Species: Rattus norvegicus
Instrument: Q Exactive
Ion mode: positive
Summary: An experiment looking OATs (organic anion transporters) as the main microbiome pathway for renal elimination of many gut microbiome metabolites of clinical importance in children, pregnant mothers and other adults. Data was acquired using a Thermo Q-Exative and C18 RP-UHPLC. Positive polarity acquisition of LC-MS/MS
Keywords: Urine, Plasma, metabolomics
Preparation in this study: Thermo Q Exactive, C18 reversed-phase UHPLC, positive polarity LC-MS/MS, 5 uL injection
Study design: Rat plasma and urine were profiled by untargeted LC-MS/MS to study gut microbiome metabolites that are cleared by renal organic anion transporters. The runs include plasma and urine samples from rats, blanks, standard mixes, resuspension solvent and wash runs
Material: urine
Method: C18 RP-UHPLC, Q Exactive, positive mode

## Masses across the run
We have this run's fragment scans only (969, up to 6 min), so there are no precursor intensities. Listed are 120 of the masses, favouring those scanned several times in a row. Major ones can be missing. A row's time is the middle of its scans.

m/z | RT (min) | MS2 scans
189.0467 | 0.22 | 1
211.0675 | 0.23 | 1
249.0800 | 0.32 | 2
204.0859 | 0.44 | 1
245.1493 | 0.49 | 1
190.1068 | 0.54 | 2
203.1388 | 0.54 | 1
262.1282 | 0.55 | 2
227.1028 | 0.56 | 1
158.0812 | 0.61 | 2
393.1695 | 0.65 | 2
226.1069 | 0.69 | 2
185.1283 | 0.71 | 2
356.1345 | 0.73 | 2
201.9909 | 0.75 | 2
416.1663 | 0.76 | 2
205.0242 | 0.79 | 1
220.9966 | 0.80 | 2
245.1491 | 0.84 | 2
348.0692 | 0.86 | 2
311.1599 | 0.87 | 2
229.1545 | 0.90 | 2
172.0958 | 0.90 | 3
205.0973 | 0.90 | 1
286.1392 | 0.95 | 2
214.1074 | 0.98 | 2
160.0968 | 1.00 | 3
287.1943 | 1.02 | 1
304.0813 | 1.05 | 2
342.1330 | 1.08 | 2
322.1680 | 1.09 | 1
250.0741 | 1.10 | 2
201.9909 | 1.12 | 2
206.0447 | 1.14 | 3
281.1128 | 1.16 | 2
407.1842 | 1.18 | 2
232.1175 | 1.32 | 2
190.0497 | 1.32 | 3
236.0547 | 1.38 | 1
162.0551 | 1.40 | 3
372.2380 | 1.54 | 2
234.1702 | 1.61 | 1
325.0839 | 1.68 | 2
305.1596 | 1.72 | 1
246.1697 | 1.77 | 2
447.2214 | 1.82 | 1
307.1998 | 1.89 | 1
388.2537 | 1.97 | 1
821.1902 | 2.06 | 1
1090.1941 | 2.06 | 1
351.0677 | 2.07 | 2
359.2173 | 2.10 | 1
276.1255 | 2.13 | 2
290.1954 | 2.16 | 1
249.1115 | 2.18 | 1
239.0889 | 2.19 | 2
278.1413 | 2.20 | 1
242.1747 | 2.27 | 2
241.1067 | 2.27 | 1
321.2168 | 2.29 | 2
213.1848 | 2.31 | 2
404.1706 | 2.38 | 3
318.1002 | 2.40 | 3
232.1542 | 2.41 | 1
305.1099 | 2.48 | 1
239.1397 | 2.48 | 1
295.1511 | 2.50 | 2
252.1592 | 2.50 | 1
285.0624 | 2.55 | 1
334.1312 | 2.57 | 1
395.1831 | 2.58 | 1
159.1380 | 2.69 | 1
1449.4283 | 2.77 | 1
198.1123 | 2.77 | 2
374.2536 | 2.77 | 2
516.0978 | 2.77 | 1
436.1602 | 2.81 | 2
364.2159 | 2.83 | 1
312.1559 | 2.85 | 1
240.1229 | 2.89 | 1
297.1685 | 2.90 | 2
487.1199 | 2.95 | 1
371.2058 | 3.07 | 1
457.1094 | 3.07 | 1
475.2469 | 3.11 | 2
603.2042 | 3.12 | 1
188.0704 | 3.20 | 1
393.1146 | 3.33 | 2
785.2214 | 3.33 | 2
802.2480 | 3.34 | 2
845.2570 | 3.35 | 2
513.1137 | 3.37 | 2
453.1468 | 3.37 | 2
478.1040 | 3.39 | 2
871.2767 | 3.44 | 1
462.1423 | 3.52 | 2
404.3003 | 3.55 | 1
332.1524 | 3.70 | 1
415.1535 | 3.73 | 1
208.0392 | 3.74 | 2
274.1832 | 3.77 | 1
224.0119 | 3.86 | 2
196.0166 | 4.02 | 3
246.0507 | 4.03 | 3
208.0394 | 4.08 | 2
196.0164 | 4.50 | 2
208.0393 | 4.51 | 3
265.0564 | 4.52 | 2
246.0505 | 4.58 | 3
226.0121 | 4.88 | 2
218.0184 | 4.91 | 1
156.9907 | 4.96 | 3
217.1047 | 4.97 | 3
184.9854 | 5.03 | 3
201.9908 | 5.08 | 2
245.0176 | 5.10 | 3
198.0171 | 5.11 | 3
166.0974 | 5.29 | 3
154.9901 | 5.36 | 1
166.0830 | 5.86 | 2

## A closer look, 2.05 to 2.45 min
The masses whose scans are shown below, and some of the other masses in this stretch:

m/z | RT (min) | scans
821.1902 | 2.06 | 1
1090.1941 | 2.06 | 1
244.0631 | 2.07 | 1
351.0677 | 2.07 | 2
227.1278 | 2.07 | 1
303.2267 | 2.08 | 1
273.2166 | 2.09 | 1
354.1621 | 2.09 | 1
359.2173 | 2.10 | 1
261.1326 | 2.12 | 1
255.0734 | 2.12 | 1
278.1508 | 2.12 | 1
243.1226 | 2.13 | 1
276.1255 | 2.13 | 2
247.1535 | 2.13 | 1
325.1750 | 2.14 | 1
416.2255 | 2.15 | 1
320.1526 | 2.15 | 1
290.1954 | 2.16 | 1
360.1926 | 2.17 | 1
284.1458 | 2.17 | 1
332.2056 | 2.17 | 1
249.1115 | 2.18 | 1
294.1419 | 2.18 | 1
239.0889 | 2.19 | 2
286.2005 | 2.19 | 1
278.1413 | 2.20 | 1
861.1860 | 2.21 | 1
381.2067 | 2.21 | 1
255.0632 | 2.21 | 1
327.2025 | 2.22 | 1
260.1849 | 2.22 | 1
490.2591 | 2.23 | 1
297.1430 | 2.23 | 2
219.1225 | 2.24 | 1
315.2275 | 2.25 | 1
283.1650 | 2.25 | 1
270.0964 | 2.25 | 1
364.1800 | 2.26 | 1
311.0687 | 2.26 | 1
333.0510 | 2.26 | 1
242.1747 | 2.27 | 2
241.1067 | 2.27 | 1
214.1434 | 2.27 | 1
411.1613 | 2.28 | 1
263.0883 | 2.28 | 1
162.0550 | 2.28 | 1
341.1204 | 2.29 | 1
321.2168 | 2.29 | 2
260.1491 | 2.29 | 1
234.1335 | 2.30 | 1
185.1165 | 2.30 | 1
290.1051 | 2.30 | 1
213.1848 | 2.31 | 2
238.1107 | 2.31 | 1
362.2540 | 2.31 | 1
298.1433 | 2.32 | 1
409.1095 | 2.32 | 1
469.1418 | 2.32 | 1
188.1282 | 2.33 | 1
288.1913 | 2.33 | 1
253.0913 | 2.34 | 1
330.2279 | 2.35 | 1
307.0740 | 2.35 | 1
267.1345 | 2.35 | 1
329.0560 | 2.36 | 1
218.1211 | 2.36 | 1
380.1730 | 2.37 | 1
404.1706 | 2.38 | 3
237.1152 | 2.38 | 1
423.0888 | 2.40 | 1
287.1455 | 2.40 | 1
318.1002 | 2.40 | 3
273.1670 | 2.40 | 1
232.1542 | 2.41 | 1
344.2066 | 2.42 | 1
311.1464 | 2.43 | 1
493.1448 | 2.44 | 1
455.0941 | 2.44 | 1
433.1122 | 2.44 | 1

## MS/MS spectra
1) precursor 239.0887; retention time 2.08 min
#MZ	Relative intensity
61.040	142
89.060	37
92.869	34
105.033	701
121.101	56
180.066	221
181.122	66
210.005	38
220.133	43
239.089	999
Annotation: By mass alone: 89.060 C4H9O2+. Formula: undetermined. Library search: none.

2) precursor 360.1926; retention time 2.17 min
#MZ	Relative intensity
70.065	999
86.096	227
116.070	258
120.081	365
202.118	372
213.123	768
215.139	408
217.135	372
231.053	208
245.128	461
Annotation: Assigned product ions: 245.128 C14H17N2O2+, 217.135 C13H17N2O+, 215.139 C10H19N2O3+, 213.123 C10H17N2O3+, 202.118 C8H16N3O3+, 70.065 C4H8N+. [M+H]+ of C19H25N3O4; probably Phe-Pro-Pro, NC(Cc1ccccc1)C(=O)N1CCCC1C(=O)N1CCCC1C(=O)O or a near isomer. Likely class: Polypeptides.

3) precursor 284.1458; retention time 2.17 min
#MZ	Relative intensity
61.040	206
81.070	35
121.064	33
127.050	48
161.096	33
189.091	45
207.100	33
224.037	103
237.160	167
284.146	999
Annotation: Ion formula probably C12H23NNaO5+. This ion alone may not settle the call.

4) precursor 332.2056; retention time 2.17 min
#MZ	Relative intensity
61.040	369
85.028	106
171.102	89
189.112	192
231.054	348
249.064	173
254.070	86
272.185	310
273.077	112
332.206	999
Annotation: Precursor loses C2H4O2 to 272.185. Ion formula probably C16H30NO6+. This spectrum alone may not be enough to confirm it.

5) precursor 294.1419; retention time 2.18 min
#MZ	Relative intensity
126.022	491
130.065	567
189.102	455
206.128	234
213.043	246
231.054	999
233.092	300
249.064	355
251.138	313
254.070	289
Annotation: Formula: undetermined. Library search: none.

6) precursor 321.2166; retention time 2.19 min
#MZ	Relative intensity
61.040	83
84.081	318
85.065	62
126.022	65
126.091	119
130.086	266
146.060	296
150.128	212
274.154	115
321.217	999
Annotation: Ranked ion formulas (unconfirmed): C18H29N2O3+ 0.53. If right, neutral C18H28N2O3, [M+H]+. If C18H29N2O3+: assigned ions: 146.060 C9H8NO+, 130.086 C6H12NO2+, 84.081 C5H10N+. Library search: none.

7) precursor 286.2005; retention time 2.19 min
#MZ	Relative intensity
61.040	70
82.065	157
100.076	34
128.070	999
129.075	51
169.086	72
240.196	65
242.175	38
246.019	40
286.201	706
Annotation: Peaks explained: 240.196 C14H26NO2+, 169.086 C9H13O3+, 128.070 C6H10NO2+, 82.065 C5H8N+. Ion formula C15H28NO4+; adduct and structure open. Likely class: Carboxylic acids and derivatives.

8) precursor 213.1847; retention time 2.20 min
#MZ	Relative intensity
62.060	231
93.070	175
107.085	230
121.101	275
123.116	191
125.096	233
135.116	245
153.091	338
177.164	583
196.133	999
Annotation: Precursor loses 2 H2O to 177.164. Ion formula probably C13H25O2+. This ion alone may not settle the call.

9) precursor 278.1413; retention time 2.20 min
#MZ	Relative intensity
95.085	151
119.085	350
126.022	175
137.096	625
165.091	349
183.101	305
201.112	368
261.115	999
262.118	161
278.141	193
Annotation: Assigned ions: 261.115 C12H21O4S+, 201.112 C10H17O4+, 137.096 C9H13O+, 119.085 C9H11+. Ion formula C12H24NO4S+; adduct and structure open.

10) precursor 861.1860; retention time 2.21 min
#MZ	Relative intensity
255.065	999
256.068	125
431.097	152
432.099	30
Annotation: Assigned ions: 431.097 C21H19O10+, 255.065 C15H11O4+. Ion formula C42H37O20+; adduct and structure open.
Structure candidates for C21H18O10 [2M+H]+, most likely first: O=C(O)C1OC(Oc2cc(O)c3c(=O)cc(-c4ccccc4)oc3c2)C(O)C(O)C1O, p=13%; daidzein-7-o-glucuronide, O=C(O)C1OC(Oc2ccc3c(=O)c(-c4ccc(O)cc4)coc3c2)C(O)C(O)C1O, p=11%; Daidzein 4'-O-glucuronide, O=C(O)C1OC(Oc2ccc(-c3coc4cc(O)ccc4c3=O)cc2)C(O)C(O)C1O, p=4%; none of these, p=72%

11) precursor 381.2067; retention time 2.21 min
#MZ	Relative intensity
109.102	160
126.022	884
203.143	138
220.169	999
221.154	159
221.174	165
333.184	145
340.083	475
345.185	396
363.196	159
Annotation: Precursor loses H2O to 363.196, 2 H2O to 345.185. By mass alone: 109.102 C8H13+. Formula: undetermined. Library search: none.

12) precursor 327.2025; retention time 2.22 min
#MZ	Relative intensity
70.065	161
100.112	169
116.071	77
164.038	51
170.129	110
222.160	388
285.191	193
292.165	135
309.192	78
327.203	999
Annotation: Fragments: 285.191 C13H25N4O3+, 222.160 C12H20N3O+, 100.112 C6H14N+. Ion C15H27N4O4+, likely [M+H]+ of C15H26N4O4; structure open. Likely class: Carboxylic acids and derivatives.

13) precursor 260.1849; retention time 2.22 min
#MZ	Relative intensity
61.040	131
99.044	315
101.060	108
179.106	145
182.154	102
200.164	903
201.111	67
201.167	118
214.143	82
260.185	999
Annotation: Assigned product ions: 214.143 C11H20NO3+, 200.164 C11H22NO2+, 182.154 C11H20NO+, 179.106 C11H15O2+, 101.060 C5H9O2+, 99.044 C5H7O2+. Ion formula probably C13H26NO4+.

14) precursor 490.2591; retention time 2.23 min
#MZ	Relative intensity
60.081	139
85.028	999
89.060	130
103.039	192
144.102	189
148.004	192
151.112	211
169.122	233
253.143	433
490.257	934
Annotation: By mass alone: 103.039 C4H7O3+, 89.060 C4H9O2+, 85.028 C4H5O2+, 60.081 C3H10N+. Formula: undetermined. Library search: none.

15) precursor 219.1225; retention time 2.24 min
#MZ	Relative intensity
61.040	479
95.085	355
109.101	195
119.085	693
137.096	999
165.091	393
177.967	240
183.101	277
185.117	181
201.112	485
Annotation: Precursor loses H2O to 201.112, 2 H2O to 183.101, 3 H2O to 165.091. Fragments: 201.112 C10H17O4+, 165.091 C10H13O2+, 137.096 C9H13O+, 119.085 C9H11+. Tentatively 4-hydroxydecanedioic acid, O=C(O)CCCCCC(O)CCC(=O)O or a related isomer (C10H18O5, [M+H]+). Likely class: Hydroxy acids and derivatives.

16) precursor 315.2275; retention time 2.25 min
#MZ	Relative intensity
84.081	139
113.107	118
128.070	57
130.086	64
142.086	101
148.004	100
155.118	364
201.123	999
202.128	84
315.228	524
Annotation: Assigned product ions: 201.123 C9H17N2O3+, 155.118 C8H15N2O+, 113.107 C6H13N2+, 84.081 C5H10N+. Ion C16H31N2O4+, likely [M+H]+ of C16H30N2O4; structure open.
Structure candidates for C16H30N2O4 [M+H]+, most likely first: CCCCCC(=O)CCNCCCCC(NC(C)=O)C(=O)O (in silico), p=15%; none of these, p=85%

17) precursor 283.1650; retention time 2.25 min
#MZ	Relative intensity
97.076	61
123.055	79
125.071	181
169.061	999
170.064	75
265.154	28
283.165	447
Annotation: Assigned product ions: 169.061 C7H9N2O3+, 125.071 C6H9N2O+, 123.055 C6H7N2O+. Best formula C14H22N2O4 as [M+H]+; not identified further.

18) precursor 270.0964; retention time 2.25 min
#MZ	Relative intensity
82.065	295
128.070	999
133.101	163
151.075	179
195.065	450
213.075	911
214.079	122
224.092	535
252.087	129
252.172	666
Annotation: Precursor loses H2O to 252.087, CH2O2 to 224.092, C2H5NO2 to 195.065. Peaks explained: 224.092 C11H14NO4+, 213.075 C10H13O5+, 195.065 C10H11O4+, 128.070 C6H10NO2+. Ion C12H16NO6+, likely [M+H]+ of C12H15NO6; structure open.

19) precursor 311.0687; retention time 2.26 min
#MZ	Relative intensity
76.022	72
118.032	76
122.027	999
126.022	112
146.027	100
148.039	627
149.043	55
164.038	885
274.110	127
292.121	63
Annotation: Assigned ions: 164.038 C5H10NO3S+, 122.027 C3H8NO2S+. Ion C13H15N2O5S+, likely [M+H]+ of C13H14N2O5S; structure open. Likely class: Carboxylic acids and derivatives.

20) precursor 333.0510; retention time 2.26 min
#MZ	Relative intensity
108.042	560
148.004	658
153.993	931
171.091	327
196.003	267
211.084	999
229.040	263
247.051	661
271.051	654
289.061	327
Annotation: Comes out with scan 19, and together they fit one molecule, C13H14N2O5S, as [M+H]+ there and [M+Na]+ here. That would make the ion C13H14N2NaO5S+.

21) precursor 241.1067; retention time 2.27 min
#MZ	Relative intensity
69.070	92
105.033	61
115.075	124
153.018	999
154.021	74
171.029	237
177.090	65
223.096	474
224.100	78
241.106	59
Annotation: Peaks explained: 223.096 C12H15O4+, 177.090 C11H13O2+, 171.029 C7H7O5+, 153.018 C7H5O4+, 115.075 C6H11O2+, 69.070 C5H9+. Ion C12H17O5+, likely [M+H]+ of C12H16O5; structure open.

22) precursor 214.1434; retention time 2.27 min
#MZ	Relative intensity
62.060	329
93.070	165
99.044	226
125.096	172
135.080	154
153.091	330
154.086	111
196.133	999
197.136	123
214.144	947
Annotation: Fragments: 196.133 C11H18NO2+, 153.091 C9H13O2+, 99.044 C5H7O2+, 62.060 C2H8NO+. Ion formula C11H20NO3+; adduct and structure open.

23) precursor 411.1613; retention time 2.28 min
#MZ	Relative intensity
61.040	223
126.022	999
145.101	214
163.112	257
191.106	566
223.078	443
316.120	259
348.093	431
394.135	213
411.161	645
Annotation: Precursor loses NH3 to 394.135. By mass alone: 145.101 C11H13+. Ranked ion formulas (unconfirmed): C16H31N2O6S2+ 0.35; C19H28ClN4O2S+ 0.15. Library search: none.

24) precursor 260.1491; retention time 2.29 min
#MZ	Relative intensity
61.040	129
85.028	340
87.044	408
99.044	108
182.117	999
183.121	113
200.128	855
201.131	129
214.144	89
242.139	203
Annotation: Fragment formulas: 242.139 C12H20NO4+, 200.128 C10H18NO3+, 182.117 C10H16NO2+, 99.044 C5H7O2+, 87.044 C4H7O2+, 85.028 C4H5O2+. Ion formula C12H22NO5+; adduct and structure open.

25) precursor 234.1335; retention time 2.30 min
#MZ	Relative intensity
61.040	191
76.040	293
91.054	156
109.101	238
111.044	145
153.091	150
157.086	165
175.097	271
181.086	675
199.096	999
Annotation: Fragment formulas: 199.096 C10H15O4+, 181.086 C10H13O3+, 175.097 C8H15O4+, 109.101 C8H13+. Ion formula C10H20NO5+; adduct and structure open.

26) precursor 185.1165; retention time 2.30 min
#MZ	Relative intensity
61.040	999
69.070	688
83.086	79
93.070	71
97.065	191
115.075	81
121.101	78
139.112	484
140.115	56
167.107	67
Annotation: Precursor loses CH2O2 to 139.112. Assigned ions: 139.112 C9H15O+, 69.070 C5H9+. Ion C10H17O3+, likely [M+H]+ of C10H16O3; structure open.

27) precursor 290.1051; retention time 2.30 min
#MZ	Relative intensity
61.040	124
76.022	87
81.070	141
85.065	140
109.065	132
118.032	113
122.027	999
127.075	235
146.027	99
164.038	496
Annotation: Fragment formulas: 164.038 C5H10NO3S+, 127.075 C7H11O2+, 122.027 C3H8NO2S+. Ion C12H20NO5S+, likely [M+H]+ of C12H19NO5S; structure open. Likely class: Carboxylic acids and derivatives.

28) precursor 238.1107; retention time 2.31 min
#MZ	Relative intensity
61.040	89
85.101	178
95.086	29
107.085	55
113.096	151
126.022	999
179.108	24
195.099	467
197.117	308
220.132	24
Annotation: Ion C9H20NO4S+, likely [M+H]+ of C9H19NO4S; structure open. Likely class: Fatty Acyls.
Structure candidates for C9H19NO4S [M+H]+, most likely first: Tau-C7:0, CCCCCCC(=O)NCCS(=O)(=O)O (in silico), p=12%; none of these, p=88%

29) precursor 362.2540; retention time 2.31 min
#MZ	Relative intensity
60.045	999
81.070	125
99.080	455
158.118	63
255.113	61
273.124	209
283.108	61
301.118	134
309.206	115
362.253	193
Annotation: By mass alone: 158.118 C8H16NO2+, 81.070 C6H9+, 60.045 C2H6NO+. Ranked ion formulas (unconfirmed): C18H36NO6+ 0.39. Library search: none.

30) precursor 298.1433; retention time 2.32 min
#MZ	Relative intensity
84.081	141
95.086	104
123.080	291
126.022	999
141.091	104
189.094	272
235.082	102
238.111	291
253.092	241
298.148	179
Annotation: By mass alone: 95.086 C7H11+, 84.081 C5H10N+. Formula: undetermined. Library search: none.

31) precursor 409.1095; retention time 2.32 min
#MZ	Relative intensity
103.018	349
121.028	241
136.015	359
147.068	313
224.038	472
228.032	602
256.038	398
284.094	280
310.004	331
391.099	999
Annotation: Fragment formulas: 391.099 C15H23N2O6S2+, 228.032 C9H10NO4S+, 224.038 C10H10NO3S+. Ion C15H25N2O7S2+, likely [M+H]+ of C15H24N2O7S2; structure open. Likely class: Benzene and substituted derivatives.

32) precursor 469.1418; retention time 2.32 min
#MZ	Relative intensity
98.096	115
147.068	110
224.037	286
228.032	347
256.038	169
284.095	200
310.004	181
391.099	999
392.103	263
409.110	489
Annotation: By mass alone: 98.096 C6H12N+. Ranked ion formulas (unconfirmed): C24H25N2O6S+ 0.09. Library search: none.

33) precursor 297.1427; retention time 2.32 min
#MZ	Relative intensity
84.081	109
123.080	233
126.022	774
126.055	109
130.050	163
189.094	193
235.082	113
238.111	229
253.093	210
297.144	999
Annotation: Ion C14H21N2O5+, likely [M+H]+ of C14H20N2O5; structure open. A better scan would help confirm this.
Structure candidates, most likely first: CC(=O)NC(CCCCn1ccc(=O)c(O)c1C)C(=O)O as [M+H]+ (in silico), p=5%; CC(=O)NC(CCCC[n+]1cc(O)cc(CO)c1)C(=O)O as [M]+, p=4%; CC(=O)NC(CCCCn1cc(O)c(=O)cc1C)C(=O)O as [M+H]+ (in silico), p=4%; none of these, p=87%

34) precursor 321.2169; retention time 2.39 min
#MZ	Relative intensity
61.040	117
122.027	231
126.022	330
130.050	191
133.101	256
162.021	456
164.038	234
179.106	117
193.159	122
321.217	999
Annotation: By mass alone: 133.101 C10H13+, 130.050 C5H8NO3+. Ranked ion formulas (unconfirmed): C18H29N2O3+ 0.34. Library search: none.

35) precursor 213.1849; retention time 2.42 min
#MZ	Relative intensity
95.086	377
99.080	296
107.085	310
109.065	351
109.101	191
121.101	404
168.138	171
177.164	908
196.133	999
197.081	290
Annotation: Precursor loses 2 H2O to 177.164. Fragments: 177.164 C13H21+, 95.086 C7H11+. Ion C13H25O2+, likely [M+H]+ of C13H24O2; structure open. Much of the strong signal is not assigned to this ion.

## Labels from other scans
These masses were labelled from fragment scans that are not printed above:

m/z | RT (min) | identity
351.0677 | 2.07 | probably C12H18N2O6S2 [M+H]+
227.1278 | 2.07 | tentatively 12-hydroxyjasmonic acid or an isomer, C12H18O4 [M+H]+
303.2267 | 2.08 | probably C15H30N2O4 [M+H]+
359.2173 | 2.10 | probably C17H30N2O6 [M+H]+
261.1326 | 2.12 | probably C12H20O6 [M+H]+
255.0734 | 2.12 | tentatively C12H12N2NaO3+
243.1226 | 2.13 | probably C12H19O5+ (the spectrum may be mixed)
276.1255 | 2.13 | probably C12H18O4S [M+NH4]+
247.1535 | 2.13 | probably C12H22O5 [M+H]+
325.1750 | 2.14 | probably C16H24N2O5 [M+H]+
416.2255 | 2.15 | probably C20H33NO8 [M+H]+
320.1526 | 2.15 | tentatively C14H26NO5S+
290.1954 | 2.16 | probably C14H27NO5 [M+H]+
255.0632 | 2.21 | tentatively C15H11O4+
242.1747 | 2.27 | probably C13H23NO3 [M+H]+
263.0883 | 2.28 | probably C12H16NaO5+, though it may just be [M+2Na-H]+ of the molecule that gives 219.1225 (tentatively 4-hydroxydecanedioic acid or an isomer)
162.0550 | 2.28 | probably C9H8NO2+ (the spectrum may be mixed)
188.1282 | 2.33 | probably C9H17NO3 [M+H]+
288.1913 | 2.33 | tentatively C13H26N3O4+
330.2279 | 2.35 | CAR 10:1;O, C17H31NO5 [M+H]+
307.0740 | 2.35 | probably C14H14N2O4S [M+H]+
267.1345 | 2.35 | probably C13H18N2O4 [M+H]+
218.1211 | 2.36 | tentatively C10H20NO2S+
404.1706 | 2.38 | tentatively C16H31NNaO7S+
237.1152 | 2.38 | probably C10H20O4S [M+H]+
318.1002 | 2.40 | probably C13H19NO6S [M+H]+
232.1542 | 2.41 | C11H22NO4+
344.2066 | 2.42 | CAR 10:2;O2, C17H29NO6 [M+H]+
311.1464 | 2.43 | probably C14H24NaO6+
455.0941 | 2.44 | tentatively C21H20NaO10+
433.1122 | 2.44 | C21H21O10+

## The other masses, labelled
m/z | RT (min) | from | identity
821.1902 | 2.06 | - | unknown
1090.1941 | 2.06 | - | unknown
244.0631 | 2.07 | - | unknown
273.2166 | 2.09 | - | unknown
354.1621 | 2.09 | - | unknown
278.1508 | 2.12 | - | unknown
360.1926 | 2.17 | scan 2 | likely Phe-Pro-Pro or an isomer, C19H25N3O4 [M+H]+
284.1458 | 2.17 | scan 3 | tentatively C12H23NNaO5+
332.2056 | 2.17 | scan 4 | tentatively C16H30NO6+
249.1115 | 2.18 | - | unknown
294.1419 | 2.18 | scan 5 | unknown
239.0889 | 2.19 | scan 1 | unknown
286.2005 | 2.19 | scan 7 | C15H28NO4+
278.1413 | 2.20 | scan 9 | C12H24NO4S+
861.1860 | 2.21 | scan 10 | C42H37O20+
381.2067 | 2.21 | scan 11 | unknown
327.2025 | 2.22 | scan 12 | probably C15H26N4O4 [M+H]+
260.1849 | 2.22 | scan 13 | tentatively C13H26NO4+
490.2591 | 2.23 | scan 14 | unknown
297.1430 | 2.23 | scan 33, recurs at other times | probably C14H20N2O5 [M+H]+ (perhaps background, or a peak's tail)
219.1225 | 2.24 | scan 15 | tentatively 4-hydroxydecanedioic acid or an isomer, C10H18O5 [M+H]+
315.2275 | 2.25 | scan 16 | probably C16H30N2O4 [M+H]+
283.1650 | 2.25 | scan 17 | probably C14H22N2O4 [M+H]+
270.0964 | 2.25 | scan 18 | probably C12H15NO6 [M+H]+
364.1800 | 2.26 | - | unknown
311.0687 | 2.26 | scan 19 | probably C13H14N2O5S [M+H]+
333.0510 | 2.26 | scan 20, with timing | probably [M+Na]+ of the molecule that gives 311.0687 (C13H14N2O5S)
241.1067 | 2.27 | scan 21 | probably C12H16O5 [M+H]+
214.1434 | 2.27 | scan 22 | C11H20NO3+
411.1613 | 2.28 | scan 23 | unknown
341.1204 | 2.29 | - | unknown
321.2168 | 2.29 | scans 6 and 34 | unknown
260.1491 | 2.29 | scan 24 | C12H22NO5+
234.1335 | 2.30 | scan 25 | C10H20NO5+
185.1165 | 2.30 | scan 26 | probably C10H16O3 [M+H]+
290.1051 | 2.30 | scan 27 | probably C12H19NO5S [M+H]+
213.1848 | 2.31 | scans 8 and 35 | probably C13H24O2 [M+H]+ (the spectrum may be mixed)
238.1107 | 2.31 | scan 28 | probably C9H19NO4S [M+H]+
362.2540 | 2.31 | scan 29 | unknown
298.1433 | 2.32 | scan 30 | unknown
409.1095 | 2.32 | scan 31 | probably C15H24N2O7S2 [M+H]+
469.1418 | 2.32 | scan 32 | unknown
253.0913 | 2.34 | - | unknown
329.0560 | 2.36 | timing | probably [M+Na]+ of the molecule that gives 307.0740 (C14H14N2O4S)
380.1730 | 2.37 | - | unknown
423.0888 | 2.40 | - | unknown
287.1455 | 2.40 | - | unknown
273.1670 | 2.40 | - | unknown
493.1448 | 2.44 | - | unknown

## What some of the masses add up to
- At 2.26 min, 2 masses probably come from one molecule, C13H14N2O5S: 311.0687 [M+H]+ and 333.0510 [M+Na]+.
- At 2.35 min, 2 masses probably come from one molecule, C14H14N2O4S: 307.0740 [M+H]+ and 329.0560 [M+Na]+.